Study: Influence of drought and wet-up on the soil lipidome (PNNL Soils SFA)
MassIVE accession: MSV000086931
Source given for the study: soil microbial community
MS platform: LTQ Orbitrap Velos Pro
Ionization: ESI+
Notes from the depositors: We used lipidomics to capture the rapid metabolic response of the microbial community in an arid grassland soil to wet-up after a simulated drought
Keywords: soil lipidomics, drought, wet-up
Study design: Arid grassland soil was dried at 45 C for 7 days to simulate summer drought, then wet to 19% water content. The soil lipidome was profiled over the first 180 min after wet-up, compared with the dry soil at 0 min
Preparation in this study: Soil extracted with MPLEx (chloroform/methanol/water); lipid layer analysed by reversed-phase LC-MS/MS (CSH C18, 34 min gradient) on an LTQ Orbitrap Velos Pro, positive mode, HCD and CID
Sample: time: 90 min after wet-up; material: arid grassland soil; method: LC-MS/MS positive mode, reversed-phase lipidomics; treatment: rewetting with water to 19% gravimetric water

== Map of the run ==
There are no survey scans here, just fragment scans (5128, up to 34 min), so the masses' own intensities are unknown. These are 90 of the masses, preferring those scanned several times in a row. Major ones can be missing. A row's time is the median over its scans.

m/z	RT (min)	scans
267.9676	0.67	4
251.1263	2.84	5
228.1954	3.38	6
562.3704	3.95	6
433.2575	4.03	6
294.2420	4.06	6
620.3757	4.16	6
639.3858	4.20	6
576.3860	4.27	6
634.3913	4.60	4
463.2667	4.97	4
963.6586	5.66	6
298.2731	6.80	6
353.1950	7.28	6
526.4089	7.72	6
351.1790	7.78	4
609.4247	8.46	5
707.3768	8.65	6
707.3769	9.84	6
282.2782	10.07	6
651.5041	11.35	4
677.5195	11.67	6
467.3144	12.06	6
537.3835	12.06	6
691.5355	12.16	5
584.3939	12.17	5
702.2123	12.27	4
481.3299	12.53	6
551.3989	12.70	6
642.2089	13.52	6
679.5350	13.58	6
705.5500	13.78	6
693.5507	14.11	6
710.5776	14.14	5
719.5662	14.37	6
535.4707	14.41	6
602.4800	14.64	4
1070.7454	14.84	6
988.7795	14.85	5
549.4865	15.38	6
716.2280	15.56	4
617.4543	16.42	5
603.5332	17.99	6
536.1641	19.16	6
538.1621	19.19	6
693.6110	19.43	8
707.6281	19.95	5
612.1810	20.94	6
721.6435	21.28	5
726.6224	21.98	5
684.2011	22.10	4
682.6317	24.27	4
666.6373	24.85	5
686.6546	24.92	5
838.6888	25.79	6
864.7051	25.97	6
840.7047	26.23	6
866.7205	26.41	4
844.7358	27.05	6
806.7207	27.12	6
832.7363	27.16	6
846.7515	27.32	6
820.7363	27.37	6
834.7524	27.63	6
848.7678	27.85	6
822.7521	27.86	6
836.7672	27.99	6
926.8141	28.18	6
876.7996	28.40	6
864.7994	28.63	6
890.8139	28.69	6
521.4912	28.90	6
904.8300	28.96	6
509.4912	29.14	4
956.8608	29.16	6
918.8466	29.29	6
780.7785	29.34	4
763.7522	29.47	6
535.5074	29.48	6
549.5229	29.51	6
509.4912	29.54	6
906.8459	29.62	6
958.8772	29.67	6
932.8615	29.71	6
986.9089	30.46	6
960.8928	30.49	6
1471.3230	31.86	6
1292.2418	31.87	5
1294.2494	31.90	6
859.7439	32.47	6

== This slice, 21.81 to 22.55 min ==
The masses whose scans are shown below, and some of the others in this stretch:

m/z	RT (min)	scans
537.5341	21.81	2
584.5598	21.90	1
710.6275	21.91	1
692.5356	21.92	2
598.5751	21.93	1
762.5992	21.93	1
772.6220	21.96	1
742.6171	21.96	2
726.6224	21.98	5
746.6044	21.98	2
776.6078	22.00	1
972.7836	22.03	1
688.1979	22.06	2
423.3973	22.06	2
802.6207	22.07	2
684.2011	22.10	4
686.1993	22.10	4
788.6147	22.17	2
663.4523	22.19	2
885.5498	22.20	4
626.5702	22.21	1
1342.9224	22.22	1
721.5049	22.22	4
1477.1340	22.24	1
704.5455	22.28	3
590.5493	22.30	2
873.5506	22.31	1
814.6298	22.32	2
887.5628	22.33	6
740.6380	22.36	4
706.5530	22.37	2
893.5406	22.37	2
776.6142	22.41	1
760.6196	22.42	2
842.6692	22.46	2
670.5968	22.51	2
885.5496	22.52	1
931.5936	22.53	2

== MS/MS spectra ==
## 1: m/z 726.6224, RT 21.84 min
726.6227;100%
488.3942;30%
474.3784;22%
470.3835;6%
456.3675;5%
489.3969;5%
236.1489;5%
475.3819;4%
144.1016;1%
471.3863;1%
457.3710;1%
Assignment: Fragments are those of a DGTS or DGTA betaine lipid. Mass fits DGTS 33:0, C43H83NO7, as [M+H]+. Sum composition; the individual chains are not resolved.
Peak formulas, by exact mass: 726.6227 C43H84NO7+ (precursor) | 488.3942 C27H54NO6+ | 474.3784 C26H52NO6+ | 470.3835 C27H52NO5+ | 456.3675 C26H50NO5+ | 236.1489 C10H22NO5+

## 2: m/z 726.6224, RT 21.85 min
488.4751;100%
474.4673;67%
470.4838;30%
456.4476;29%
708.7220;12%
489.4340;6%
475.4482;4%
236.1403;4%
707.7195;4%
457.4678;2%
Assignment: The ion is C43H84NO7+. This scan alone may not settle the call.

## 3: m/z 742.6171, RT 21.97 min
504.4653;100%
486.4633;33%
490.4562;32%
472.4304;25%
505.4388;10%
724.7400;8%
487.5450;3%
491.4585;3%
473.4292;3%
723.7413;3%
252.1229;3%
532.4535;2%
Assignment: The ion is C43H84NO8+. This scan alone may not settle the call.

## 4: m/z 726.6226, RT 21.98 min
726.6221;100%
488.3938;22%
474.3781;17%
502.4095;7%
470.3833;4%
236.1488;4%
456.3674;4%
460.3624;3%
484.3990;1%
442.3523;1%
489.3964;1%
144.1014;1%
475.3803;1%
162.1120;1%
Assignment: DGTS or DGTA betaine lipid; DGTS 33:0; C43H83NO7; [M+H]+.
Peak formulas, by exact mass: 726.6221 C43H84NO7+ (precursor) | 502.4095 C28H56NO6+ | 488.3938 C27H54NO6+ | 484.3990 C28H54NO5+ | 474.3781 C26H52NO6+ | 470.3833 C27H52NO5+ | 460.3624 C25H50NO6+ | 456.3674 C26H50NO5+ | 442.3523 C25H48NO5+ | 236.1488 C10H22NO5+

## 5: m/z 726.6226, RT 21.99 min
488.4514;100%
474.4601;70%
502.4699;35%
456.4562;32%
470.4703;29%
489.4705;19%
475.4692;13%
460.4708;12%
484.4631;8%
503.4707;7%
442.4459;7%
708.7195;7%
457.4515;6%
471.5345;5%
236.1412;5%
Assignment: The ion is C43H84NO7+. This scan alone may not settle the call.

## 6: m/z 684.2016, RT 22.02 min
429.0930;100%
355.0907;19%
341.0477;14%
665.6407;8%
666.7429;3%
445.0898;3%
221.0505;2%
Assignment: Likely siloxane background ion. This scan alone may not settle the call.

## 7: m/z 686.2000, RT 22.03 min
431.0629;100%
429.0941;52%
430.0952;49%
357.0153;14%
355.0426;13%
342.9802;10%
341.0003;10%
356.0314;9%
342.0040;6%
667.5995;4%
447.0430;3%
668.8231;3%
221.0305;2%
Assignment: Likely siloxane background ion. This scan alone may not settle the call.

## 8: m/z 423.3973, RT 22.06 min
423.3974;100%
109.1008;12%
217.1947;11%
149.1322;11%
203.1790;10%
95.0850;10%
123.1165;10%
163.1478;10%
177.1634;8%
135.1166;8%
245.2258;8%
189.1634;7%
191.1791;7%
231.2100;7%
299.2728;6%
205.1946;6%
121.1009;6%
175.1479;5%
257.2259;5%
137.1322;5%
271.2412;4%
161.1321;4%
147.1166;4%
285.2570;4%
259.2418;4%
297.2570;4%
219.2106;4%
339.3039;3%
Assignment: Ion formula probably C31H51+.
Peak formulas, by exact mass: 423.3974 C31H51+ (precursor) | 339.3039 C25H39+ | 299.2728 C22H35+ | 297.2570 C22H33+ | 285.2570 C21H33+ | 271.2412 C20H31+ | 259.2418 C19H31+ | 257.2259 C19H29+ | 245.2258 C18H29+ | 231.2100 C17H27+ | 219.2106 C16H27+ | 217.1947 C16H25+ | 205.1946 C15H25+ | 203.1790 C15H23+ | 191.1791 C14H23+ | 189.1634 C14H21+ | 177.1634 C13H21+ | 175.1479 C13H19+ | 163.1478 C12H19+ | 161.1321 C12H17+ | 149.1322 C11H17+ | 147.1166 C11H15+ | 137.1322 C10H17+ | 135.1166 C10H15+ | 123.1165 C9H15+ | 121.1009 C9H13+ | 109.1008 C8H13+ | 95.0850 C7H11+

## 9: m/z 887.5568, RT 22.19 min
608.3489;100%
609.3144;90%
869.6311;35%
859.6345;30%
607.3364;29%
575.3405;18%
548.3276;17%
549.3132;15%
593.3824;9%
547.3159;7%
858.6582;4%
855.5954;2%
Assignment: Ion formula probably C55H73N4O6+. The selected precursor is its M+2 isotope peak.

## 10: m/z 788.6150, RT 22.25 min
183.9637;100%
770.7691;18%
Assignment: C44H87NO8P+; most likely C44H86NO8P as [M+H]+. No structure assigned. Likely class: Glycerophospholipids.
Peak formulas, by exact mass: 183.9637 C2H3NO7P+

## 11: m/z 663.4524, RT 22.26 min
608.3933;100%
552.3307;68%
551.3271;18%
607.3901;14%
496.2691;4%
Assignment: C42H64O4P+; most likely C42H63O4P as [M+H]+. No structure assigned.

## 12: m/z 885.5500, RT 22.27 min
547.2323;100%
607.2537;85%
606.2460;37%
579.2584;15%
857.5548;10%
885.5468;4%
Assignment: [M+H]+ of C55H72N4O6; a weak lead is Pheophytin-b, C=Cc1c(C)c2cc3nc(c4c5[nH]c(cc6nc(cc1[nH]2)C(C=O)=C6CC)c(C)c5C(=O)C4C(=O)OC)C(CCC(=O)OCC=C(C)CCCC(C)CCCC(C)CCCC(C)C)C3C or something close to it. Likely class: Tetrapyrroles and derivatives.
Peak formulas, by exact mass: 885.5468 C55H73N4O6+ (precursor) | 857.5548 C54H73N4O5+ | 607.2537 C35H35N4O6+ | 606.2460 C35H34N4O6+• | 579.2584 C34H35N4O5+ | 547.2323 C33H31N4O4+

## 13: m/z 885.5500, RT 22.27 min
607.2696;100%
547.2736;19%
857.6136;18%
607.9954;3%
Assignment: Ion formula probably C55H73N4O6+. This scan alone may not settle the call.

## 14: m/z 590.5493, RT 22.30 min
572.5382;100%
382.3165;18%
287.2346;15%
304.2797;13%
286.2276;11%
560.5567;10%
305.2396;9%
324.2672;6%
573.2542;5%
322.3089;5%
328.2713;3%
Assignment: Tentatively the lipid Cer 38:3;O2 (C38H71NO3, [M+H]+). This scan alone may not settle the call.
Peak formulas, by exact mass: 572.5382 C38H70NO2+ | 324.2672 C23H34N+ | 322.3089 C21H40NO+ | 287.2346 C20H31O+ | 286.2276 C20H30O+•

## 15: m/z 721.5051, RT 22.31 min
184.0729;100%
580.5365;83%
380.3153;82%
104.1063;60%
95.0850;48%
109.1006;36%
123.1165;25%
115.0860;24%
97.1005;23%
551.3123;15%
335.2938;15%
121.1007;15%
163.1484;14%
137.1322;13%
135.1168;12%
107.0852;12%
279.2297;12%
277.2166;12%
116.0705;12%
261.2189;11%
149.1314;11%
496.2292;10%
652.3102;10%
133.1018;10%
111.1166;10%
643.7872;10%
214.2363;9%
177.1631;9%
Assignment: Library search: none. Formula: undetermined. Small ions: 163.1484 C12H19+, 149.1314 C11H17+, 137.1322 C10H17+, 135.1168 C10H15+, 123.1165 C9H15+, 121.1007 C9H13+, 116.0705 C5H10NO2+, 115.0860 C5H11N2O+, 111.1166 C8H15+, 109.1006 C8H13+, 107.0852 C8H11+, 104.1063 C5H14NO+, 97.1005 C7H13+, 95.0850 C7H11+. Commonly read as 104.1063 (choline), though other structures fit.

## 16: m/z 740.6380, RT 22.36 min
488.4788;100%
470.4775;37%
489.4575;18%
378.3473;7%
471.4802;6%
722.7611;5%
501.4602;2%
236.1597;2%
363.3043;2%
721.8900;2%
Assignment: C44H86NO7+; most likely C44H85NO7 as [M+H]+. No structure assigned. Likely class: Glycerolipids. This scan alone may not settle the call.
Peak formulas, by exact mass: 488.4788 C33H62NO+

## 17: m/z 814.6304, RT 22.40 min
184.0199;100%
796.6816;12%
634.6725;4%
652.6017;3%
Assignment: Ion formula probably C46H89NO8P+. This scan alone may not settle the call.

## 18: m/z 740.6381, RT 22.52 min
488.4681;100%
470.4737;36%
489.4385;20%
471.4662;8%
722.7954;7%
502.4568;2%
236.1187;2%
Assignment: C44H86NO7+; most likely C44H85NO7 as [M+H]+. No structure assigned. Likely class: Glycerolipids. This scan alone may not settle the call.
Peak formulas, by exact mass: 488.4681 C29H62NO4+

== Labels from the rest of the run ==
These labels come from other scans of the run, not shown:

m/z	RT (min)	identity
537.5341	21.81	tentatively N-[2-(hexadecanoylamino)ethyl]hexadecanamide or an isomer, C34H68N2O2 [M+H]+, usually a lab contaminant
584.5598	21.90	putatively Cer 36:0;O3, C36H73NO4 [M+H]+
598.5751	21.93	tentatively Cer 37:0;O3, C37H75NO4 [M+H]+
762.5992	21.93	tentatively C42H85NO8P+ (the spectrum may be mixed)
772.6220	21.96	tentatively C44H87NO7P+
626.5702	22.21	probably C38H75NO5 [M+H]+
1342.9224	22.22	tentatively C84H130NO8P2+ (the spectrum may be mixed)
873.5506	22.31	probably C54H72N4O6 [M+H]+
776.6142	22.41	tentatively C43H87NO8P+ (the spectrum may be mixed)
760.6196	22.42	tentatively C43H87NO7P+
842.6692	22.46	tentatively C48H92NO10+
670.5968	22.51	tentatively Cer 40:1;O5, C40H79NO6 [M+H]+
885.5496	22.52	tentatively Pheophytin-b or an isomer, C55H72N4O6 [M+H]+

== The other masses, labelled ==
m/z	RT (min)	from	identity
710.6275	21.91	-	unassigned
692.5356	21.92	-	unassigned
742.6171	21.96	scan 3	probably C43H84NO8+
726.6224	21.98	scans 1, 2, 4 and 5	DGTS 33:0, C43H83NO7 [M+H]+
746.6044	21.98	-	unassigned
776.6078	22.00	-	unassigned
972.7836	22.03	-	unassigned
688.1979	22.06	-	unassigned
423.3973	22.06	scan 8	tentatively C31H51+
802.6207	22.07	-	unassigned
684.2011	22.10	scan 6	probably a siloxane background ion
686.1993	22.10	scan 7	probably a siloxane background ion
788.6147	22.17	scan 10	probably C44H86NO8P [M+H]+
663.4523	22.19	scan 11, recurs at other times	probably C42H63O4P [M+H]+ (perhaps background, or a peak's tail)
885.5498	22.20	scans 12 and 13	tentatively Pheophytin-b or an isomer, C55H72N4O6 [M+H]+
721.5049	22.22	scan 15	unassigned
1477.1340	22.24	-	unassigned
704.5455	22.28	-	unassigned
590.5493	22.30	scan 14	tentatively Cer 38:3;O2, C38H71NO3 [M+H]+
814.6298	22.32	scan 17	tentatively C46H89NO8P+
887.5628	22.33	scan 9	perhaps an isotope peak of C55H73N4O6+
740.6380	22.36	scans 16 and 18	probably C44H85NO7 [M+H]+
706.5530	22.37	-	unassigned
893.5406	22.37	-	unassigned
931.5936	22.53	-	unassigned